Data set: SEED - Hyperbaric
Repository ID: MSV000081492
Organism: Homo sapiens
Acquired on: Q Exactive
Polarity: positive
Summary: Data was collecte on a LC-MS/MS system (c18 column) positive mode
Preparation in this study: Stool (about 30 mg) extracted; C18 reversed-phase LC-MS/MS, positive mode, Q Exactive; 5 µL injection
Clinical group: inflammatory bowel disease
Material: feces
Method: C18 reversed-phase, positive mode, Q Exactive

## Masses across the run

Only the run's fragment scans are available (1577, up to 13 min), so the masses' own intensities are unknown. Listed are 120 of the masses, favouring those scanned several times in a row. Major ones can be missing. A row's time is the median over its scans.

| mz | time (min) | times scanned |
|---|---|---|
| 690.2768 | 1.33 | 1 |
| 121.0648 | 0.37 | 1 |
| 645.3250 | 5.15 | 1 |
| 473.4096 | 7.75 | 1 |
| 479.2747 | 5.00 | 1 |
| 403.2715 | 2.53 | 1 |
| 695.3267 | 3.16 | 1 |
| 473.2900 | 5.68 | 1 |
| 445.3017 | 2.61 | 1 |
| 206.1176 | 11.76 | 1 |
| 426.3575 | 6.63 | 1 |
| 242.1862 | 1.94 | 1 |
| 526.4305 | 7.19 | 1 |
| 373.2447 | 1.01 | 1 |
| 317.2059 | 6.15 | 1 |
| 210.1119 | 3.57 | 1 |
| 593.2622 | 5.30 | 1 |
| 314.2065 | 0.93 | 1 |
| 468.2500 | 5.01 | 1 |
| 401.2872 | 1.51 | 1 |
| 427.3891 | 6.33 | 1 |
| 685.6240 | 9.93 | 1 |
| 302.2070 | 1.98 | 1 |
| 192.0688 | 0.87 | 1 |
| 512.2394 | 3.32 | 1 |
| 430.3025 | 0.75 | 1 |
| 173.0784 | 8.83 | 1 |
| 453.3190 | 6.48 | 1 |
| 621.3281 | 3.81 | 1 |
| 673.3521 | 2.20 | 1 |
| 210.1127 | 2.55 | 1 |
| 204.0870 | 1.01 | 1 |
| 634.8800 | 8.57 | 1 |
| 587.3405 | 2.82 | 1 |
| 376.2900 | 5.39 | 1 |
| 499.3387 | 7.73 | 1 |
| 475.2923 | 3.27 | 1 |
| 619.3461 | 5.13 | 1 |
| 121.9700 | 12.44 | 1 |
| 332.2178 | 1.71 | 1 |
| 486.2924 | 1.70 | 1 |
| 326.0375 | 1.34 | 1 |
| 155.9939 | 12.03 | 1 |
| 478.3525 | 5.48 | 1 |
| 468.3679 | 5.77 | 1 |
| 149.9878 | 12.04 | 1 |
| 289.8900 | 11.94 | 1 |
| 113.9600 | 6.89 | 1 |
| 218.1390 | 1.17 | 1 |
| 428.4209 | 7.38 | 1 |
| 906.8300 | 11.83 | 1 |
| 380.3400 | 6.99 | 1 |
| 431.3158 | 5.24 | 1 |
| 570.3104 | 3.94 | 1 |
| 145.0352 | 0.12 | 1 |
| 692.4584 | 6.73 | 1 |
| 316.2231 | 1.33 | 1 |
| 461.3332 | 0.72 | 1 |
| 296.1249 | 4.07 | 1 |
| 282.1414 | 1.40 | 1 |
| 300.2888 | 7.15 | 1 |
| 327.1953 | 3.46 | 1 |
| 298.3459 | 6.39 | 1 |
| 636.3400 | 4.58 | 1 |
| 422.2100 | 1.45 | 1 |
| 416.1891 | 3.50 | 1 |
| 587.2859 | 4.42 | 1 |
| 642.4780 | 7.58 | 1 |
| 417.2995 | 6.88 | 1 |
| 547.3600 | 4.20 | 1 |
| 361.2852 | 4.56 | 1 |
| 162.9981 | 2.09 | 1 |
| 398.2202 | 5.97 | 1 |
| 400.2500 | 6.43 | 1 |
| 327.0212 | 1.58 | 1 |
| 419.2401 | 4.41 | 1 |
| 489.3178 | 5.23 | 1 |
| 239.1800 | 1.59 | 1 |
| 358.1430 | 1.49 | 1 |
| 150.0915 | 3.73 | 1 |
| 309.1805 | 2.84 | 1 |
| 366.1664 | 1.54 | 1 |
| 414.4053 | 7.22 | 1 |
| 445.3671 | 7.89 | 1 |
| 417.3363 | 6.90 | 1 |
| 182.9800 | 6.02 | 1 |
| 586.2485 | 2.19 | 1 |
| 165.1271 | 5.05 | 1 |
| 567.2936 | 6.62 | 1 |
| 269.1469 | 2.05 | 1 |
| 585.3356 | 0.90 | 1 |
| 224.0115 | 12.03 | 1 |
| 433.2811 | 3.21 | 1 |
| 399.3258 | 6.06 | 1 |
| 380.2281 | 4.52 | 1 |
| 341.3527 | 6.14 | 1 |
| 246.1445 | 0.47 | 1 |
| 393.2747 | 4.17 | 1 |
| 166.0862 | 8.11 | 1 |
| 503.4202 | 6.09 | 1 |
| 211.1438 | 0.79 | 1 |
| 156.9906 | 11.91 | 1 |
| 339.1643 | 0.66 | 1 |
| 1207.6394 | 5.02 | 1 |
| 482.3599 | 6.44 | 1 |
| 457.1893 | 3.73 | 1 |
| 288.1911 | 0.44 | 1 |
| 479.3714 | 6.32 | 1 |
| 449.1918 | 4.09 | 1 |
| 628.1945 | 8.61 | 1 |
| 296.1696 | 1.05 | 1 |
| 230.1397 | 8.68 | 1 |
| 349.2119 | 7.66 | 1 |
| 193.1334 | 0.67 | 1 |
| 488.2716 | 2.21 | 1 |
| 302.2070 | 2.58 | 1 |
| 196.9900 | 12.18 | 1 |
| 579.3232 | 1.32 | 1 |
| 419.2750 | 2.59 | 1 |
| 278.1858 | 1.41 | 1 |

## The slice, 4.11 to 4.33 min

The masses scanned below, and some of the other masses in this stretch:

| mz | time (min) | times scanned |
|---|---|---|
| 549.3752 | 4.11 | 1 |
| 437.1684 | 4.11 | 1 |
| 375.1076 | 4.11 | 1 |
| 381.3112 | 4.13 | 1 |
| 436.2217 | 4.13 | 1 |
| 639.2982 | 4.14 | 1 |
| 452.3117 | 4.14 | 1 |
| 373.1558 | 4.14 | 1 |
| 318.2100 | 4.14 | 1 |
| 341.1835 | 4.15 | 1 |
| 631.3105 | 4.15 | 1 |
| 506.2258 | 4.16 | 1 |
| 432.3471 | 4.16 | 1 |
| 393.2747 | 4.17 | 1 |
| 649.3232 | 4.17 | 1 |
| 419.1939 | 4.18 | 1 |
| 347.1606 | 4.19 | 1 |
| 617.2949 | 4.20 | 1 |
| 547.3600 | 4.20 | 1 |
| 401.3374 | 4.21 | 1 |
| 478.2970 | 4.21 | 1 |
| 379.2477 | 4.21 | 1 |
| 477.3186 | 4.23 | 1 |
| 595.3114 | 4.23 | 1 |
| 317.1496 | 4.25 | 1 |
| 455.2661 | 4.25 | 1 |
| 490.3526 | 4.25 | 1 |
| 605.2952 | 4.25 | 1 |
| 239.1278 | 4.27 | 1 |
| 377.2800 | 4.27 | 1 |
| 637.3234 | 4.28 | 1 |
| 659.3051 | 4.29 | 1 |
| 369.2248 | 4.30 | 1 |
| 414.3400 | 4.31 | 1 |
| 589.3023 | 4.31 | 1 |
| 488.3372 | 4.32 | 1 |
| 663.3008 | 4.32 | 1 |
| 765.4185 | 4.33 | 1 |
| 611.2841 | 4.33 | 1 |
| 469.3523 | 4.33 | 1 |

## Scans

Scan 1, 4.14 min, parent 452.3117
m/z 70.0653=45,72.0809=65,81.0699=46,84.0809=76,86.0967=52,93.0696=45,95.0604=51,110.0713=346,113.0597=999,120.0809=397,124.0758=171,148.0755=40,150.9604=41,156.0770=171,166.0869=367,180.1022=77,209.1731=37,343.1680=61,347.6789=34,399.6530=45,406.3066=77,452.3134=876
Ion formula probably C24H42N3O5+.
Peaks:
- 452.3134 = C24H42N3O5+ (precursor)
- 406.3066 = C23H40N3O3+
- 180.1022 = C10H14NO2+
- 166.0869 = C9H12NO2+
- 156.0770 = C6H10N3O2+
- 148.0755 = C9H10NO+
- 124.0758 = C7H10NO+
- 120.0809 = C8H10N+
- 113.0597 = C6H9O2+
- 110.0713 = C5H8N3+
- 95.0604 = C5H7N2+
- 93.0696 = C7H9+
- 86.0967 = C5H12N+
- 84.0809 = C5H10N+
- 81.0699 = C6H9+
- 72.0809 = C4H10N+
- 70.0653 = C4H8N+

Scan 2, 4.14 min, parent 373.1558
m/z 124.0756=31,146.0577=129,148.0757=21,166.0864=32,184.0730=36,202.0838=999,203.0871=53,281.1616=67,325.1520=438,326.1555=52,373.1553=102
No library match. Ranked ion formulas (unconfirmed): C18H26N2NaO3S+ 0.11. Neutral losses: CH4S to 325.1520.

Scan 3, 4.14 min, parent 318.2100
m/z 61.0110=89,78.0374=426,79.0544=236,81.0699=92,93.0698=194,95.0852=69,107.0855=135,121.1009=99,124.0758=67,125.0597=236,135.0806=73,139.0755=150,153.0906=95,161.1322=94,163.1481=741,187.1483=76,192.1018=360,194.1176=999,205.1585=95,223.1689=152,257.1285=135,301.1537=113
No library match. Ranked ion formulas (unconfirmed): C16H32NO3S+ 0.44. By mass alone: 107.0855 C8H11+, 95.0852 C7H11+, 93.0698 C7H9+, 81.0699 C6H9+, 79.0544 C6H7+.

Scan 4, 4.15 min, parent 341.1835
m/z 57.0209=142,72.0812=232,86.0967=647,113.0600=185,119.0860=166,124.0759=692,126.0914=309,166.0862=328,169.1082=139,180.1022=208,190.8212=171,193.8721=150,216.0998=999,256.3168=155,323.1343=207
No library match. Formula: undetermined. By mass alone: 169.1082 C7H13N4O+, 126.0914 C7H12NO+, 124.0759 C7H10NO+, 119.0860 C9H11+, 113.0600 C6H9O2+, 86.0967 C5H12N+, 72.0812 C4H10N+. Commonly read as 86.0967 (leucine or isoleucine immonium), though other structures fit.

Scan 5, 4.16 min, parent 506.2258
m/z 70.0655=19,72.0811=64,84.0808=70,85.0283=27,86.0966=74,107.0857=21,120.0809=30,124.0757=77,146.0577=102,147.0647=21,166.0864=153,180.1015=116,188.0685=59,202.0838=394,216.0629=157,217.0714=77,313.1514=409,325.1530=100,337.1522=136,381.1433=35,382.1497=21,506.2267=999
C26H33N3NaO6+; most likely C26H33N3O6 as [M+Na]+. No structure assigned.
Peaks:
- 506.2267 = C26H33N3NaO6+ (precursor)
- 337.1522 = C18H22N2NaO3+
- 325.1530 = C17H22N2NaO3+
- 313.1514 = C16H22N2NaO3+
- 217.0714 = C9H13O6+
- 216.0629 = C10H11NNaO3+
- 202.0838 = C10H13NNaO2+
- 188.0685 = C9H11NNaO2+
- 180.1015 = C10H14NO2+
- 166.0864 = C9H12NO2+
- 147.0647 = C6H11O4+
- 146.0577 = C7H9NNaO+
- 124.0757 = C7H10NO+
- 120.0809 = C8H10N+
- 107.0857 = C8H11+
- 86.0966 = C5H12N+
- 85.0283 = C4H5O2+
- 84.0808 = C5H10N+
- 72.0811 = C4H10N+
- 70.0655 = C4H8N+

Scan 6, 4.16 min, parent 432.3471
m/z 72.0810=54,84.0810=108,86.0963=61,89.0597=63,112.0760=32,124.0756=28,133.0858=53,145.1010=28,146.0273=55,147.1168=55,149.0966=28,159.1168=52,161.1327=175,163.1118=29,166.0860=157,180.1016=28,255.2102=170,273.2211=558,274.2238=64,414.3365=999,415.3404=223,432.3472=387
C27H46NO3+; most likely C27H45NO3 as [M+H]+. No structure assigned.
Structure candidates for C27H45NO3 [M+H]+, most likely first:
- 0.09 CC1CNC2(OC3CC4C5CCC6CC(O)CCC6(C)C5CCC4(C)C3C2C)C(O)C1
- 0.04 CC1CNC2C(C)C3C(CC4C5CCC6CC(O)CCC6(C)C5CCC43C)OC2(O)C1
- 0.04 CC1CNC2(CC1O)OC1CC3C4CCC5CC(O)CCC5(C)C4CCC3(C)C1C2C
- 0.83 other
Peaks:
- 432.3472 = C27H46NO3+ (precursor)
- 414.3365 = C27H44NO2+
- 273.2211 = C19H29O+
- 255.2102 = C19H27+
- 166.0860 = C9H12NO2+
- 161.1327 = C12H17+
- 159.1168 = C12H15+
- 147.1168 = C11H15+
- 86.0963 = C5H12N+
- 84.0810 = C5H10N+
- 72.0810 = C4H10N+

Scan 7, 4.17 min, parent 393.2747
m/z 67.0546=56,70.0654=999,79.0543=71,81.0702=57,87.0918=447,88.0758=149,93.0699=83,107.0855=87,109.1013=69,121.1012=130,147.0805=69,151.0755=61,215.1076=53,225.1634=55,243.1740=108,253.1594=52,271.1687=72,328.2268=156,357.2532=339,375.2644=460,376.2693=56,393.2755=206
C22H37N2O4+; most likely C22H36N2O4 as [M+H]+. No structure assigned.
Peaks:
- 393.2755 = C22H37N2O4+ (precursor)
- 375.2644 = C22H35N2O3+
- 357.2532 = C22H33N2O2+
- 328.2268 = C21H30NO2+
- 243.1740 = C17H23O+
- 215.1076 = C14H15O2+
- 151.0755 = C9H11O2+
- 147.0805 = C10H11O+
- 121.1012 = C9H13+
- 109.1013 = C8H13+
- 107.0855 = C8H11+
- 93.0699 = C7H9+
- 88.0758 = C4H10NO+
- 87.0918 = C4H11N2+
- 81.0702 = C6H9+
- 79.0543 = C6H7+
- 70.0654 = C4H8N+
- 67.0546 = C5H7+

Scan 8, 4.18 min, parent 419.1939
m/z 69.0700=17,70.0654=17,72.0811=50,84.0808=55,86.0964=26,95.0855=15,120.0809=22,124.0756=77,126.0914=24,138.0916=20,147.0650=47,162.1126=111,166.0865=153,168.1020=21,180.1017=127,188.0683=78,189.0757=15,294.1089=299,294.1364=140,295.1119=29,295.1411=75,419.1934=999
Ion formula C23H28N2NaO4+; adduct and structure open. Another ion of the same compound would help confirm this.
Peaks:
- 419.1934 = C23H28N2NaO4+ (precursor)
- 295.1411 = C16H20N2NaO2+
- 294.1364 = C18H18N2O2+•
- 294.1089 = C16H17NNaO3+
- 188.0683 = C9H11NNaO2+
- 180.1017 = C10H14NO2+
- 168.1020 = C9H14NO2+
- 166.0865 = C9H12NO2+
- 162.1126 = C7H16NO3+
- 147.0650 = C6H11O4+
- 138.0916 = C8H12NO+
- 126.0914 = C7H12NO+
- 124.0756 = C7H10NO+
- 120.0809 = C8H10N+
- 95.0855 = C7H11+
- 86.0964 = C5H12N+
- 84.0808 = C5H10N+
- 72.0811 = C4H10N+
- 70.0654 = C4H8N+
- 69.0700 = C5H9+

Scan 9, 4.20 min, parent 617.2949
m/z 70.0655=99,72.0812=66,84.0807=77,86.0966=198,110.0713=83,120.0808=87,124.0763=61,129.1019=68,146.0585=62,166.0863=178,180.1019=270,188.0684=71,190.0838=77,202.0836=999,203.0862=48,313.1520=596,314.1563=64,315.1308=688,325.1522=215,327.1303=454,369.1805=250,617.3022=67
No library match. Formula: undetermined. By mass alone: 124.0763 C7H10NO+, 120.0808 C8H10N+, 110.0713 C5H8N3+, 86.0966 C5H12N+, 84.0807 C5H10N+, 72.0812 C4H10N+, 70.0655 C4H8N+. Commonly read as 86.0966 (leucine or isoleucine immonium), though other structures fit.

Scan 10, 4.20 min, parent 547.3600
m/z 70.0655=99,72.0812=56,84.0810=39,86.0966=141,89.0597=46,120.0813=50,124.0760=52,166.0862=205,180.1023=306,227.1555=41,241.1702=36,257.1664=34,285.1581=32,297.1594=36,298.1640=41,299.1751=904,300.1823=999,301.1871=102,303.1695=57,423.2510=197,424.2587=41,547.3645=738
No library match. Formula: undetermined. By mass alone: 124.0760 C7H10NO+, 86.0966 C5H12N+, 72.0812 C4H10N+, 70.0655 C4H8N+.

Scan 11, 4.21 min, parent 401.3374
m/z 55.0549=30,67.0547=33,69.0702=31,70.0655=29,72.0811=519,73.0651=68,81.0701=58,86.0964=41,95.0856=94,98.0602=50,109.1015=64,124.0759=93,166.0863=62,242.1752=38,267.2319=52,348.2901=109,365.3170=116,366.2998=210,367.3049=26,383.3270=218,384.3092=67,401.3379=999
C22H45N2O4+; most likely C22H44N2O4 as [M+H]+. No structure assigned.
Peaks:
- 401.3379 = C22H45N2O4+ (precursor)
- 384.3092 = C22H42NO4+
- 383.3270 = C22H43N2O3+
- 366.2998 = C22H40NO3+
- 365.3170 = C22H41N2O2+
- 348.2901 = C22H38NO2+
- 267.2319 = C17H31O2+
- 242.1752 = C13H24NO3+
- 166.0863 = C9H12NO2+
- 124.0759 = C7H10NO+
- 109.1015 = C8H13+
- 98.0602 = C5H8NO+
- 95.0856 = C7H11+
- 86.0964 = C5H12N+
- 81.0701 = C6H9+
- 73.0651 = C4H9O+
- 72.0811 = C4H10N+
- 70.0655 = C4H8N+
- 69.0702 = C5H9+
- 67.0547 = C5H7+
- 55.0549 = C4H7+

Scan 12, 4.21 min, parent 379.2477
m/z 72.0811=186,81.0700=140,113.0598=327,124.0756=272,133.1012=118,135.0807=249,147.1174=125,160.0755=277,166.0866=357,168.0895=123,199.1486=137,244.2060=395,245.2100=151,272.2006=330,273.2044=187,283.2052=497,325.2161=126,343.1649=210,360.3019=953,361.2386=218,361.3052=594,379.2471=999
Ion formula probably C22H35O5+.

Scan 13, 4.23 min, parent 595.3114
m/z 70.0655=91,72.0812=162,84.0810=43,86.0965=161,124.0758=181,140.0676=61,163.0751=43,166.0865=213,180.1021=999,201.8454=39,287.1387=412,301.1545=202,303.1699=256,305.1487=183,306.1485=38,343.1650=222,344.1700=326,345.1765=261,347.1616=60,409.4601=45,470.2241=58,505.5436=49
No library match. Formula: undetermined. By mass alone: 124.0758 C7H10NO+, 86.0965 C5H12N+, 72.0812 C4H10N+, 70.0655 C4H8N+. Commonly read as 86.0965 (leucine or isoleucine immonium), though other structures fit.

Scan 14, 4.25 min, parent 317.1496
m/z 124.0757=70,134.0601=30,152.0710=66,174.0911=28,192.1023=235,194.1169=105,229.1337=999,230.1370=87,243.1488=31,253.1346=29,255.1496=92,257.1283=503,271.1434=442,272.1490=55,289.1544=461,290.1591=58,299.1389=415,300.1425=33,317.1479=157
C17H21N2O4+; most likely C17H20N2O4 as [M+H]+. No structure assigned.
Structure candidates for C17H20N2O4 [M+H]+, most likely first:
- 0.11 CCC1=C(C)C(=O)NC1=Cc1[nH]c(C=O)c(CCC(=O)O)c1C (in silico)
- 0.05 CCC1=C(C)C(=Cc2[nH]c(C=O)c(CCC(=O)O)c2C)NC1=O (in silico)
- 0.84 other
Peaks:
- 317.1479 = C17H21N2O4+ (precursor)
- 299.1389 = C17H19N2O3+
- 289.1544 = C16H21N2O3+
- 271.1434 = C16H19N2O2+
- 257.1283 = C15H17N2O2+
- 255.1496 = C16H19N2O+
- 229.1337 = C14H17N2O+
- 194.1169 = C11H16NO2+
- 192.1023 = C11H14NO2+
- 152.0710 = C8H10NO2+
- 124.0757 = C7H10NO+

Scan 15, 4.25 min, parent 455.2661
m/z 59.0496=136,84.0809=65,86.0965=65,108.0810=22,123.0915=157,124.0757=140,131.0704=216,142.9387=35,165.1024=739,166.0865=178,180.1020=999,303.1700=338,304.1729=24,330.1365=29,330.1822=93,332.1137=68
C25H35N4O4+; most likely C25H34N4O4 as [M+H]+. No structure assigned.
Peaks:
- 330.1822 = C18H24N3O3+
- 303.1700 = C17H23N2O3+
- 180.1020 = C10H14NO2+
- 166.0865 = C9H12NO2+
- 165.1024 = C9H13N2O+
- 131.0704 = C6H11O3+
- 124.0757 = C7H10NO+
- 123.0915 = C7H11N2+
- 86.0965 = C5H12N+
- 84.0809 = C5H10N+
- 59.0496 = C3H7O+

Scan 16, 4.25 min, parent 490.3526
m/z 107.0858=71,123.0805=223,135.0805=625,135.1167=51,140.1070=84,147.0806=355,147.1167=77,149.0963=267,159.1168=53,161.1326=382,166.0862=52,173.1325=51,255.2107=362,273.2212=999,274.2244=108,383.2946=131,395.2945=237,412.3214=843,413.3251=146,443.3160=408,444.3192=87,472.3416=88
Ion formula C29H48NO5+; adduct and structure open. Class: Steroids and steroid derivatives.
Peaks:
- 472.3416 = C29H46NO4+
- 443.3160 = C28H43O4+
- 412.3214 = C27H42NO2+
- 395.2945 = C27H39O2+
- 383.2946 = C26H39O2+
- 273.2212 = C19H29O+
- 255.2107 = C19H27+
- 173.1325 = C13H17+
- 166.0862 = C9H12NO2+
- 161.1326 = C12H17+
- 159.1168 = C12H15+
- 149.0963 = C10H13O+
- 147.1167 = C11H15+
- 147.0806 = C10H11O+
- 140.1070 = C8H14NO+
- 135.1167 = C10H15+
- 135.0805 = C9H11O+
- 123.0805 = C8H11O+
- 107.0858 = C8H11+

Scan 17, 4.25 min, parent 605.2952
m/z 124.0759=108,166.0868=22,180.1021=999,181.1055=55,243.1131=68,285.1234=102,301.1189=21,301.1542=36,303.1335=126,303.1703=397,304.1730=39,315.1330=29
Ion formula C33H41N4O7+; adduct and structure open.
Peaks:
- 303.1703 = C17H23N2O3+
- 303.1335 = C16H19N2O4+
- 285.1234 = C16H17N2O3+
- 243.1131 = C14H15N2O2+
- 180.1021 = C10H14NO2+
- 124.0759 = C7H10NO+

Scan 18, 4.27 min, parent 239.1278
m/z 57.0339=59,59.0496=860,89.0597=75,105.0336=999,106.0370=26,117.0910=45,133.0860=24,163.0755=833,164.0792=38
C13H19O4+; most likely C13H18O4 as [M+H]+. No structure assigned.
Structure candidates for C13H18O4 [M+H]+, most likely first:
- 0.14 2-[2-(2-methoxyethoxy)ethoxy]-1-phenylethanone, COCCOCCOCC(=O)c1ccccc1
- 0.09 1-(2-hydroxypropoxy)propan-2-yl benzoate, CC(O)COCC(C)OC(=O)c1ccccc1
- 0.77 other
Peaks:
- 163.0755 = C10H11O2+
- 117.0910 = C6H13O2+
- 105.0336 = C7H5O+
- 89.0597 = C4H9O2+
- 59.0496 = C3H7O+
- 57.0339 = C3H5O+

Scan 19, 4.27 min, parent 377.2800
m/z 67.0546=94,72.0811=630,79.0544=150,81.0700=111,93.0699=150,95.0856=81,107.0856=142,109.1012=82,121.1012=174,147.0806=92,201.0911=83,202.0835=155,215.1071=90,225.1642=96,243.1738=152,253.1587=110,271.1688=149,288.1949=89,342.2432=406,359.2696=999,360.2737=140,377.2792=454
C22H37N2O3+; most likely C22H36N2O3 as [M+H]+. No structure assigned.
Peaks:
- 377.2792 = C22H37N2O3+ (precursor)
- 359.2696 = C22H35N2O2+
- 342.2432 = C22H32NO2+
- 288.1949 = C18H26NO2+
- 243.1738 = C17H23O+
- 201.0911 = C13H13O2+
- 147.0806 = C10H11O+
- 121.1012 = C9H13+
- 109.1012 = C8H13+
- 107.0856 = C8H11+
- 95.0856 = C7H11+
- 93.0699 = C7H9+
- 81.0700 = C6H9+
- 79.0544 = C6H7+
- 72.0811 = C4H10N+
- 67.0546 = C5H7+

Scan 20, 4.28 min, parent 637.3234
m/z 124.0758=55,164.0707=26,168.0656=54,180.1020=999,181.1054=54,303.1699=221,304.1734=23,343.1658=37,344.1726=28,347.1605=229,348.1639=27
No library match. Formula: undetermined. By mass alone: 168.0656 C8H10NO3+, 124.0758 C7H10NO+.

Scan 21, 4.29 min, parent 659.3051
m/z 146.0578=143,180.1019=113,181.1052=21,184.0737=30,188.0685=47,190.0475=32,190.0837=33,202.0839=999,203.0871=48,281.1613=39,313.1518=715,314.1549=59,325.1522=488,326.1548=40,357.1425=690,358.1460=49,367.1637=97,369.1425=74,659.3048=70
Ion formula probably C34H44N4NaO8+.
Peaks:
- 659.3048 = C34H44N4NaO8+ (precursor)
- 369.1425 = C18H22N2NaO5+
- 357.1425 = C17H22N2NaO5+
- 202.0839 = C10H13NNaO2+
- 188.0685 = C9H11NNaO2+
- 180.1019 = C10H14NO2+
- 146.0578 = C7H9NNaO+

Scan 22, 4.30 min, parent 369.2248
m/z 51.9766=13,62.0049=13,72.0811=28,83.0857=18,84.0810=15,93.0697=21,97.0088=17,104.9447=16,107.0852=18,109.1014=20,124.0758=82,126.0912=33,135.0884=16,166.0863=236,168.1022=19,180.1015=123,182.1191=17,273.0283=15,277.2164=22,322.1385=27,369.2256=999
Ion formula C18H34NaO6+; adduct and structure open. Another ion of the same compound would help confirm this.

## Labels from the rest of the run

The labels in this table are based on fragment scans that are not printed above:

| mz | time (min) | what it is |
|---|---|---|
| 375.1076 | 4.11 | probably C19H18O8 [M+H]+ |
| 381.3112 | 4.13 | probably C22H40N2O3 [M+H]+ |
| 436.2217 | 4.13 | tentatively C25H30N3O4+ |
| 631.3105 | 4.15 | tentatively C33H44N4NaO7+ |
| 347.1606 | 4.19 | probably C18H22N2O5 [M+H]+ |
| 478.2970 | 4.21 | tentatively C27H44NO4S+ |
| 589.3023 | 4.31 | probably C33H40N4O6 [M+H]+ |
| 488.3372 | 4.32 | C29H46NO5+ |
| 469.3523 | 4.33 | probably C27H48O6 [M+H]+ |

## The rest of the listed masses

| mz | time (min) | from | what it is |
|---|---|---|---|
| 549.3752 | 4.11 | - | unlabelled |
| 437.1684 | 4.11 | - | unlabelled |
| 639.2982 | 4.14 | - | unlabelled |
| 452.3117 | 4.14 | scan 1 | tentatively C24H42N3O5+ |
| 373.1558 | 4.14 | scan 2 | unlabelled |
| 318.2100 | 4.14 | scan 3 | unlabelled |
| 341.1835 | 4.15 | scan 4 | unlabelled |
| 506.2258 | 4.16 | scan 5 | probably C26H33N3O6 [M+Na]+ |
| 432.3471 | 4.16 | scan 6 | probably C27H45NO3 [M+H]+ |
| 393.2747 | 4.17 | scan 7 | probably C22H36N2O4 [M+H]+ |
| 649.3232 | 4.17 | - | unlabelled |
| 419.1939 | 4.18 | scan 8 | probably C23H28N2NaO4+ |
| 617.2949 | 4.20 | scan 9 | unlabelled |
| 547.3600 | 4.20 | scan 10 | unlabelled |
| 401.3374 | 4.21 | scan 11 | probably C22H44N2O4 [M+H]+ |
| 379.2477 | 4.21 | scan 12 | tentatively C22H35O5+ |
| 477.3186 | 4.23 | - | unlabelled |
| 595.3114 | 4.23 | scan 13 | unlabelled |
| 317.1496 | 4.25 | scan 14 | probably C17H20N2O4 [M+H]+ |
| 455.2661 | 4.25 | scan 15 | probably C25H34N4O4 [M+H]+ |
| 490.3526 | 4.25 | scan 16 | C29H48NO5+ |
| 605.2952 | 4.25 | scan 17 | C33H41N4O7+ |
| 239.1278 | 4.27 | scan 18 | probably C13H18O4 [M+H]+ |
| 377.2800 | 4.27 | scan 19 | probably C22H36N2O3 [M+H]+ |
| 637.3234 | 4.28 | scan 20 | unlabelled |
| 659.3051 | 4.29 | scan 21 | tentatively C34H44N4NaO8+ |
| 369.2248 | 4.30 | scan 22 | probably C18H34NaO6+ |
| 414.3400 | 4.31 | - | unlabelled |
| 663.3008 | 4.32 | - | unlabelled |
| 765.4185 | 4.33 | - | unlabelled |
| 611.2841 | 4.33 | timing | probably [M+Na]+ of the molecule that gives 589.3023 (C33H40N4O6) |

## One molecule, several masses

- At 4.31 min, 2 masses probably come from one molecule, C33H40N4O6: 589.3023 [M+H]+ and 611.2841 [M+Na]+.